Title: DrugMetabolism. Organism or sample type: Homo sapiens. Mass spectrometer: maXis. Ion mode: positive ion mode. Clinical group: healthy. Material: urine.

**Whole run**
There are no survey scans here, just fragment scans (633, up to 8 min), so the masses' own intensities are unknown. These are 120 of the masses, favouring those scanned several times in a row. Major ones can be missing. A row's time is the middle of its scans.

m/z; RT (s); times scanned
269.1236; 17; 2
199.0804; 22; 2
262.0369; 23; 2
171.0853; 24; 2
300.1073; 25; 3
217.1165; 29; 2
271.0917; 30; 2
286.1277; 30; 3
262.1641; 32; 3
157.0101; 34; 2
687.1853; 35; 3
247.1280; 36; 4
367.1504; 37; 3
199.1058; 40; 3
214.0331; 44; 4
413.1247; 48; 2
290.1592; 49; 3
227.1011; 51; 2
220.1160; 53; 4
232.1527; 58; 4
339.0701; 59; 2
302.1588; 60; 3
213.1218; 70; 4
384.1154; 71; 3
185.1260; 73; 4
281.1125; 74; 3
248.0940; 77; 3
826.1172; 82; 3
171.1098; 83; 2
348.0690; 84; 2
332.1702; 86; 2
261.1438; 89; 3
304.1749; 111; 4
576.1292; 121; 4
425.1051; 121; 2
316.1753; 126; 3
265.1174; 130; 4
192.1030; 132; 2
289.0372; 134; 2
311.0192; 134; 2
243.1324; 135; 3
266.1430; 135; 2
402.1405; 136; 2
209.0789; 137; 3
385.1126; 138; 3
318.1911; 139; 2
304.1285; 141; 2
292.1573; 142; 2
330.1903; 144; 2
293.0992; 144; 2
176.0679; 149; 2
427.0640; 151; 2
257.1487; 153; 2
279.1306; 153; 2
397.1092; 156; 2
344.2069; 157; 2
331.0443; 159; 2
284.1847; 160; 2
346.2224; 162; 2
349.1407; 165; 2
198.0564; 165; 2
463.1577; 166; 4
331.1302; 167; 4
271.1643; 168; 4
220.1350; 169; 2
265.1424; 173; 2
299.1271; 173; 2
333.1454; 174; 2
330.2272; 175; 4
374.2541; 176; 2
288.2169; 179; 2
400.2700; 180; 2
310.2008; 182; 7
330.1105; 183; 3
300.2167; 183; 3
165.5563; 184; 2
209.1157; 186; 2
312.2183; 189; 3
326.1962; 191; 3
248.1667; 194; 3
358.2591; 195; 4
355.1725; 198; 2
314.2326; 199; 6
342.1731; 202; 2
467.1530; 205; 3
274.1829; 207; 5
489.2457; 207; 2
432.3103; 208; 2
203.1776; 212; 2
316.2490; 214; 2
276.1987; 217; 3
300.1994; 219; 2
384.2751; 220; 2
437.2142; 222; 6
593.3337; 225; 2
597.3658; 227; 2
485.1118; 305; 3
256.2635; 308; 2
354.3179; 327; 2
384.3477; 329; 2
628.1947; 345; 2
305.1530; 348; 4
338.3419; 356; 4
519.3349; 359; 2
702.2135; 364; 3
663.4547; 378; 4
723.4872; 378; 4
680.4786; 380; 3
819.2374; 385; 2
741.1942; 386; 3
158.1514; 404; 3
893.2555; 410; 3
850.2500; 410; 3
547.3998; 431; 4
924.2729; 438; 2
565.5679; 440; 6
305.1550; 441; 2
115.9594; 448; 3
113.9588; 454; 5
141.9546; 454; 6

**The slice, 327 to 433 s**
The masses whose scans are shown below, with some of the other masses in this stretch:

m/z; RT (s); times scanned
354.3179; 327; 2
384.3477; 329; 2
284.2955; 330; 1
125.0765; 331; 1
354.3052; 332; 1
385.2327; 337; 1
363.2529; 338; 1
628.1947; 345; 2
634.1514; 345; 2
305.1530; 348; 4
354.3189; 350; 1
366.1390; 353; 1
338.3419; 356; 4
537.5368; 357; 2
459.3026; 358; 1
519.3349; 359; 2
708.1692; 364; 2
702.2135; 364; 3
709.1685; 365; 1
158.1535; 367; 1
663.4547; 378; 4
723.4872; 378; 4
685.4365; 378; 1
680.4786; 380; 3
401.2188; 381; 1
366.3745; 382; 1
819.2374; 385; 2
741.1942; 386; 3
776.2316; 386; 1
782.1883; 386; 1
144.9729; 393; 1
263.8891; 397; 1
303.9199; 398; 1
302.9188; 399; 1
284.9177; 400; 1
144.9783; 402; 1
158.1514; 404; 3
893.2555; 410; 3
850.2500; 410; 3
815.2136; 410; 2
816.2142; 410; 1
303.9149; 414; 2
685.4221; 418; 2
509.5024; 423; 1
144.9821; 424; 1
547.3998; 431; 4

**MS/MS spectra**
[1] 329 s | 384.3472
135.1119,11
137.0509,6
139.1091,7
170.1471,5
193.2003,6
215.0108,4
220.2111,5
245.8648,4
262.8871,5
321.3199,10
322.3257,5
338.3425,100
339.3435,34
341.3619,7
C23H46NO3+; most likely C23H45NO3 as [M+H]+. No structure assigned. This scan alone may not settle the call. (p = 0.77).
Ranked candidates for C23H45NO3 [M+H]+:
- 0.11 2-amino-8-oxotricosanoic acid, CCCCCCCCCCCCCCCC(=O)CCCCCC(N)C(=O)O
- 0.89 other
Annotated peaks:
- 338.3425 C22H44NO+

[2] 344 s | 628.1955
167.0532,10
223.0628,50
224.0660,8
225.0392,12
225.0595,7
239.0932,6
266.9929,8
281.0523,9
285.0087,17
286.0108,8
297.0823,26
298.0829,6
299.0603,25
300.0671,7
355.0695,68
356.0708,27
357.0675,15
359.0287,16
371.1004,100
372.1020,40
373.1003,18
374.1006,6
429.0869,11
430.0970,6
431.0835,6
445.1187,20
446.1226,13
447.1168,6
Reads as siloxane background ion. (p = 0.95)

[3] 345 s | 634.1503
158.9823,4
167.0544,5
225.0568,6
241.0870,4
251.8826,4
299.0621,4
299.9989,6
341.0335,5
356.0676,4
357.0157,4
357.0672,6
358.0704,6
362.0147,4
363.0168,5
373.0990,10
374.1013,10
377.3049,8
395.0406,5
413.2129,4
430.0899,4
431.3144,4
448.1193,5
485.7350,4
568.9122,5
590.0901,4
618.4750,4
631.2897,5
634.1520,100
Best ion formula, uncertain: C27H30NaO16+. The selected precursor is its M+1 isotope peak. (p = 0.54)

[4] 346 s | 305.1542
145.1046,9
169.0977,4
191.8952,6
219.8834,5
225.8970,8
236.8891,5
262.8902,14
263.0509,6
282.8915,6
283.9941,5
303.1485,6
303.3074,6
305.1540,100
Best ion formula, uncertain: C16H22ClN4+. This scan alone may not settle the call.

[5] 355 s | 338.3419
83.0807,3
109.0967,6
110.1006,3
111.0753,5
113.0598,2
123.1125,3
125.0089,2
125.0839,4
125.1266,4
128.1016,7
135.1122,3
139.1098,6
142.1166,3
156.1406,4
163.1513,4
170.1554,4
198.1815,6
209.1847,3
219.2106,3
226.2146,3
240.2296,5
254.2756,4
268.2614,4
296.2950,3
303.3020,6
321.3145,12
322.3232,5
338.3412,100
A weak lead: FA 22:1 amide, C22H43NO, [M+H]+.

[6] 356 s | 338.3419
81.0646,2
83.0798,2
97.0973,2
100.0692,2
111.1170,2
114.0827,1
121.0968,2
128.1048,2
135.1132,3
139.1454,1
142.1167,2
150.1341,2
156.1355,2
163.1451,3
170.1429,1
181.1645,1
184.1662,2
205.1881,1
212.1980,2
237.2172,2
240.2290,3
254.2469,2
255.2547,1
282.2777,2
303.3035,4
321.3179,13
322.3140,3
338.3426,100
The ion is C22H44NO+.

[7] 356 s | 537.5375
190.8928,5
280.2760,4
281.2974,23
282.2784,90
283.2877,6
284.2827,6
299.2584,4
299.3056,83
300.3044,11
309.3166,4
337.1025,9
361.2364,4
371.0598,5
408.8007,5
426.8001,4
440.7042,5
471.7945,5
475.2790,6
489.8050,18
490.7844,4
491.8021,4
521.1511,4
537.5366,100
Best ion formula, uncertain: C34H69N2O2+. This scan alone may not settle the call. (p = 0.72).
Ranked candidates for C34H68N2O2 [M+H]+:
- 0.25 N-[2-(hexadecanoylamino)ethyl]hexadecanamide, CCCCCCCCCCCCCCCC(=O)NCCNC(=O)CCCCCCCCCCCCCCC
- 0.03 2-hexyl-N-[2-(2-hexyldecanoylamino)ethyl]decanamide, CCCCCCCCC(CCCCCC)C(=O)NCCNC(=O)C(CCCCCC)CCCCCCCC
- 0.72 other
Annotated peaks:
- 282.2784 C18H36NO+
- 299.3056 C18H39N2O+
- 309.3166 C21H41O+
- 537.5366 C34H69N2O2+ precursor

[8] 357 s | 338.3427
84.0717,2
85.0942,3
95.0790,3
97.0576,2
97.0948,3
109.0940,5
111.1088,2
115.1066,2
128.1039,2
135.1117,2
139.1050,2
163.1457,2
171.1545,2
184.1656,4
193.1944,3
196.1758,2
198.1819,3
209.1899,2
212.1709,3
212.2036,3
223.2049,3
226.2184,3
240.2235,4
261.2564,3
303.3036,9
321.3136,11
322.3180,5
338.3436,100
Best ion formula, uncertain: C22H44NO+.

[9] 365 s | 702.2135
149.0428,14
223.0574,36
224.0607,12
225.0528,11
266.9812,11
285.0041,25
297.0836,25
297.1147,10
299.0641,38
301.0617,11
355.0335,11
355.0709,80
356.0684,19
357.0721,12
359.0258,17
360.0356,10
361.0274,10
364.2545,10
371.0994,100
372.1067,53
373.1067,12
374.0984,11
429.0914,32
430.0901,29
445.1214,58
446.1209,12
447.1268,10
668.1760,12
Reads as siloxane background ion. (p = 0.95)

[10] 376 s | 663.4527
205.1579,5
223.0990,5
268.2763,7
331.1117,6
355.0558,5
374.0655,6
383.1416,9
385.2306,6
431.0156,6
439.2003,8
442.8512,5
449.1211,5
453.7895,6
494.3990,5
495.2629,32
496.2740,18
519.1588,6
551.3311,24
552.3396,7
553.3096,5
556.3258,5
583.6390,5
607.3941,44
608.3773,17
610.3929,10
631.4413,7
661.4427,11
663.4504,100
C42H64O4P+; most likely C42H63O4P as [M+H]+. No structure assigned. (p = 0.86).
Ranked candidates for C42H63O4P [M+H]+:
- 0.45 Tris(2,4-di-tert-butylphenyl)phosphate, CC(C)(C)c1ccc(OP(=O)(Oc2ccc(C(C)(C)C)cc2C(C)(C)C)Oc2ccc(C(C)(C)C)cc2C(C)(C)C)c(C(C)(C)C)c1
- 0.03 tris(2,5-ditert-butylphenyl) phosphate, CC(C)(C)c1ccc(C(C)(C)C)c(OP(=O)(Oc2cc(C(C)(C)C)ccc2C(C)(C)C)Oc2cc(C(C)(C)C)ccc2C(C)(C)C)c1
- 0.52 other
Annotated peaks:
- 205.1579 C14H21O+
- 383.1416 C22H24O4P+
- 439.2003 C26H32O4P+
- 495.2629 C30H40O4P+
- 551.3311 C34H48O4P+
- 607.3941 C38H56O4P+
- 663.4504 C42H64O4P+ precursor

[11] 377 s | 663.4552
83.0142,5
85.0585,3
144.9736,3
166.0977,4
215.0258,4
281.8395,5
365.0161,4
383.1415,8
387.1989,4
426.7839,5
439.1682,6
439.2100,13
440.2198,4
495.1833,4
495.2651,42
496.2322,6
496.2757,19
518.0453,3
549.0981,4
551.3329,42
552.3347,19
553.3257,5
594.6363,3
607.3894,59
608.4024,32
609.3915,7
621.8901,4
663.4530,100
Tentatively Tris(2,4-di-tert-butylphenyl)phosphate, CC(C)(C)c1ccc(OP(=O)(Oc2ccc(C(C)(C)C)cc2C(C)(C)C)Oc2ccc(C(C)(C)C)cc2C(C)(C)C)c(C(C)(C)C)c1 (C42H63O4P, [M+H]+). (p = 0.63). Class: Organic phosphoric acids and derivatives.
Ranked candidates for C42H63O4P [M+H]+:
- 0.63 Tris(2,4-di-tert-butylphenyl)phosphate, CC(C)(C)c1ccc(OP(=O)(Oc2ccc(C(C)(C)C)cc2C(C)(C)C)Oc2ccc(C(C)(C)C)cc2C(C)(C)C)c(C(C)(C)C)c1
- 0.04 tris(2,6-ditert-butylphenyl) phosphate, CC(C)(C)c1cccc(C(C)(C)C)c1OP(=O)(Oc1c(C(C)(C)C)cccc1C(C)(C)C)Oc1c(C(C)(C)C)cccc1C(C)(C)C
- 0.33 other
Annotated peaks:
- 383.1415 C22H24O4P+
- 495.2651 C30H40O4P+
- 607.3894 C38H56O4P+
- 663.4530 C42H64O4P+ precursor

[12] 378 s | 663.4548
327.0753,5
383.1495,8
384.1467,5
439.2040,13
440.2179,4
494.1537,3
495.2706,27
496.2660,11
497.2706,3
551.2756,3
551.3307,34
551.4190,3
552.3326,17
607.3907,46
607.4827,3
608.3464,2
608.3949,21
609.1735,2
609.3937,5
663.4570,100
[M+H]+ of C42H63O4P, probably Tris(2,4-di-tert-butylphenyl)phosphate, CC(C)(C)c1ccc(OP(=O)(Oc2ccc(C(C)(C)C)cc2C(C)(C)C)Oc2ccc(C(C)(C)C)cc2C(C)(C)C)c(C(C)(C)C)c1. (p = 0.85). Class: Organic phosphoric acids and derivatives.
Ranked candidates for C42H63O4P [M+H]+:
- 0.85 Tris(2,4-di-tert-butylphenyl)phosphate, CC(C)(C)c1ccc(OP(=O)(Oc2ccc(C(C)(C)C)cc2C(C)(C)C)Oc2ccc(C(C)(C)C)cc2C(C)(C)C)c(C(C)(C)C)c1
- 0.15 other
Annotated peaks:
- 327.0753 C18H16O4P+
- 439.2040 C26H32O4P+
- 551.3307 C34H48O4P+
- 607.3907 C38H56O4P+
- 663.4570 C42H64O4P+ precursor

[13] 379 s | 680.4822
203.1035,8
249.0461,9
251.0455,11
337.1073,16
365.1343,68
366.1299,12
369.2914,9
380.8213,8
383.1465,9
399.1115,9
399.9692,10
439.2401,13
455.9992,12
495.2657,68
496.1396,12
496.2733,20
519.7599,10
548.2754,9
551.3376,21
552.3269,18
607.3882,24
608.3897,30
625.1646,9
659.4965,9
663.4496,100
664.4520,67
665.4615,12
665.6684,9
Appears at about the same time as scan 12, and together they fit one molecule, C42H63O4P, as [M+H]+ there and [M+NH4]+ here. The ion is then C42H67NO4P+.
Annotated peaks:
- 439.2401 C27H36O3P+
- 495.2657 C30H40O4P+
- 552.3269 C33H47NO4P+
- 607.3882 C38H56O4P+
- 608.3897 C37H55NO4P+
- 663.4496 C42H64O4P+
- 664.4520 C41H63NO4P+

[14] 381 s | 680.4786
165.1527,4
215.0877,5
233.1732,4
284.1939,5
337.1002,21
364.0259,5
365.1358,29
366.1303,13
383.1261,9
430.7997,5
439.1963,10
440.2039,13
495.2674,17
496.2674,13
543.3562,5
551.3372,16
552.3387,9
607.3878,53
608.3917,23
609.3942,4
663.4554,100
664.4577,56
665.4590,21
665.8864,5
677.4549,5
Appears at about the same time as scan 12, and the two masses fit one molecule, C42H63O4P, as [M+H]+ there and [M+NH4]+ here. [M+NH4]+ of C42H63O4P, probably Tris(2,4-di-tert-butylphenyl)phosphate, CC(C)(C)c1ccc(OP(=O)(Oc2ccc(C(C)(C)C)cc2C(C)(C)C)Oc2ccc(C(C)(C)C)cc2C(C)(C)C)c(C(C)(C)C)c1. This scan alone may not settle the call. (p = 0.71).
Ranked candidates for C42H63O4P [M+NH4]+:
- 0.71 Tris(2,4-di-tert-butylphenyl)phosphate, CC(C)(C)c1ccc(OP(=O)(Oc2ccc(C(C)(C)C)cc2C(C)(C)C)Oc2ccc(C(C)(C)C)cc2C(C)(C)C)c(C(C)(C)C)c1
- 0.29 other
Annotated peaks:
- 495.2674 C30H40O4P+
- 543.3562 C33H52O4P+
- 607.3878 C38H56O4P+
- 663.4554 C42H64O4P+

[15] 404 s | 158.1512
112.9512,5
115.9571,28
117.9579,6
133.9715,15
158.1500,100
Reads as inorganic or metal-containing ion. (p = 0.80)

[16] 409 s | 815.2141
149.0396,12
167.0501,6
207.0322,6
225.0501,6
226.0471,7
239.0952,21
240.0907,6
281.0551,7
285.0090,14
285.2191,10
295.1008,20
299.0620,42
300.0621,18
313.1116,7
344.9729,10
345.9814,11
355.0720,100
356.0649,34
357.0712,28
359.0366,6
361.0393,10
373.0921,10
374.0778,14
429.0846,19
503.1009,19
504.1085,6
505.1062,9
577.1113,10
Reads as siloxane background ion. This scan alone may not settle the call. (p = 0.93)

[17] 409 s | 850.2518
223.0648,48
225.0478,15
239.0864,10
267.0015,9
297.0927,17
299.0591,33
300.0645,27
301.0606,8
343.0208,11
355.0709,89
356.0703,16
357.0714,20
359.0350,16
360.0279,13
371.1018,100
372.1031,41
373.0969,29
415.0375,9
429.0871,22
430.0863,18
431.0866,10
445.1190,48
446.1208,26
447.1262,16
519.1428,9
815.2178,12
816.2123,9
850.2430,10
Reads as siloxane background ion. (p = 0.95)

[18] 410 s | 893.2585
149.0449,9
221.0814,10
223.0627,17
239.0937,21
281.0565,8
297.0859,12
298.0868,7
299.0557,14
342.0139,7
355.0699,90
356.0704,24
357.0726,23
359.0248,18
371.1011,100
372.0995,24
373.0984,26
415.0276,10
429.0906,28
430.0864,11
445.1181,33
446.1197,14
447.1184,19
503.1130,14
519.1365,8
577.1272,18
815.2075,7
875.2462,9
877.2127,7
Reads as siloxane background ion. This scan alone may not settle the call. (p = 0.93)

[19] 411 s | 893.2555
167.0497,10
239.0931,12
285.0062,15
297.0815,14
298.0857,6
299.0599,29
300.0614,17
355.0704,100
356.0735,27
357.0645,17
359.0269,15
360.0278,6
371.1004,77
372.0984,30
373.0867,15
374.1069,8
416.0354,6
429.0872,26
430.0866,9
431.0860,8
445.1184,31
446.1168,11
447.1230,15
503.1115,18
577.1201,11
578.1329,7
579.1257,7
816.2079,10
Reads as siloxane background ion. This scan alone may not settle the call. (p = 0.93)

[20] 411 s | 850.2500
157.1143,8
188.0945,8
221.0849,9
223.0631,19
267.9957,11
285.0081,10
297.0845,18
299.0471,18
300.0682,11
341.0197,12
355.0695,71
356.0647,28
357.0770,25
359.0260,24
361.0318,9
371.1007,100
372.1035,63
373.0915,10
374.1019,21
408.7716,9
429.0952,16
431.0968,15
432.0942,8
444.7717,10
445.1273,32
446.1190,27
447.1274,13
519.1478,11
Reads as siloxane background ion. This scan alone may not settle the call. (p = 0.93)

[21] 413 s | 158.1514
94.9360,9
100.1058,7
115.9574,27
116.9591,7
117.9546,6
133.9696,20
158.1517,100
Reads as inorganic or metal-containing ion. This scan alone may not settle the call. (p = 0.77)

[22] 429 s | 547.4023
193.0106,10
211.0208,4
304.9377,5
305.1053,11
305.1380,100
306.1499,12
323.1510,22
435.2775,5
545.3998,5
[M+H]+ of C33H54O6; a weak lead is Tris(2-ethylhexyl)trimellitate, CCCCC(CC)COC(=O)c1ccc(C(=O)OCC(CC)CCCC)c(C(=O)OCC(CC)CCCC)c1 or something close to it. (p = 0.56).
Ranked candidates for C33H54O6 [M+H]+:
- 0.40 Tris(2-ethylhexyl)trimellitate, CCCCC(CC)COC(=O)c1ccc(C(=O)OCC(CC)CCCC)c(C(=O)OCC(CC)CCCC)c1
- 0.18 trioctyl benzene-1,2,4-tricarboxylate, CCCCCCCCOC(=O)c1ccc(C(=O)OCCCCCCCC)c(C(=O)OCCCCCCCC)c1
- 0.13 tris(2-methylheptyl) benzene-1,2,4-tricarboxylate, CCCCCC(C)COC(=O)c1ccc(C(=O)OCC(C)CCCCC)c(C(=O)OCC(C)CCCCC)c1
- 0.29 other
Annotated peaks:
- 193.0106 C9H5O5+
- 211.0208 C9H7O6+
- 305.1380 C17H21O5+

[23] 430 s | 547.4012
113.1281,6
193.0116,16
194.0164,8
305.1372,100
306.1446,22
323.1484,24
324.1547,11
C33H55O6+; most likely C33H54O6 as [M+H]+. No structure assigned. (p = 0.94).
Annotated peaks:
- 193.0116 C9H5O5+
- 305.1372 C17H21O5+
- 323.1484 C17H23O6+

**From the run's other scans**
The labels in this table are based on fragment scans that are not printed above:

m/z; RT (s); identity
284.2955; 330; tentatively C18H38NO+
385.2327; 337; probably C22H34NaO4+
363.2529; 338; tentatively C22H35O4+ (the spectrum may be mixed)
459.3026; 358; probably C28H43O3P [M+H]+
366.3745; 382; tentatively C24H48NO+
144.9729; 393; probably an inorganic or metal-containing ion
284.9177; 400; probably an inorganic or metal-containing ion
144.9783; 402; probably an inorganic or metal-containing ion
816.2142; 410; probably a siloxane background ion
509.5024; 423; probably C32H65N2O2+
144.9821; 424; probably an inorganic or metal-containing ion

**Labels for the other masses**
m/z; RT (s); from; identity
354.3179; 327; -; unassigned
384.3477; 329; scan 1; probably C23H45NO3 [M+H]+
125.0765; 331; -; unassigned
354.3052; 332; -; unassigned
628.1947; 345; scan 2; probably a siloxane background ion
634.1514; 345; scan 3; perhaps an isotope peak of C27H30NaO16+
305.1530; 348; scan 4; tentatively C16H22ClN4+
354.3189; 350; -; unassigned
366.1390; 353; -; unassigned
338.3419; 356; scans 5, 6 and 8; tentatively FA 22:1 amide, C22H43NO [M+H]+, usually a lab contaminant
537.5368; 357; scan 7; tentatively C34H69N2O2+
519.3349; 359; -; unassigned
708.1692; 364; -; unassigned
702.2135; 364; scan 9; probably a siloxane background ion
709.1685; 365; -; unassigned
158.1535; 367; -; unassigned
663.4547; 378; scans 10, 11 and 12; likely Tris(2,4-di-tert-butylphenyl)phosphate, C42H63O4P [M+H]+, usually a lab contaminant
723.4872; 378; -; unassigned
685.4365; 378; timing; probably [M+Na]+ of the molecule that gives 663.4547 (likely Tris(2,4-di-tert-butylphenyl)phosphate), usually a lab contaminant
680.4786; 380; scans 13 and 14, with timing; probably [M+NH4]+ of the molecule that gives 663.4547 (likely Tris(2,4-di-tert-butylphenyl)phosphate), usually a lab contaminant
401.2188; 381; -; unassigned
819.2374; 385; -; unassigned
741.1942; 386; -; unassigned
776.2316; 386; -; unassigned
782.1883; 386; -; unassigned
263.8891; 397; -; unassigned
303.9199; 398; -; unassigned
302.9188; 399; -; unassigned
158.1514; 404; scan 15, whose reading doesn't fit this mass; unassigned
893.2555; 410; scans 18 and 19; probably a siloxane background ion
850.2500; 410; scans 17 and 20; probably a siloxane background ion
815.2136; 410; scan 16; probably a siloxane background ion
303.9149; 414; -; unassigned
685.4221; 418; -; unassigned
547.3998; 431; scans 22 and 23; tentatively Tris(2-ethylhexyl)trimellitate or an isomer, C33H54O6 [M+H]+, usually a lab contaminant

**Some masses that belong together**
- At 378 s, 3 masses probably come from one molecule, likely Tris(2,4-di-tert-butylphenyl)phosphate (C42H63O4P), usually a lab contaminant: 663.4547 [M+H]+, 685.4365 [M+Na]+ and 680.4786 [M+NH4]+.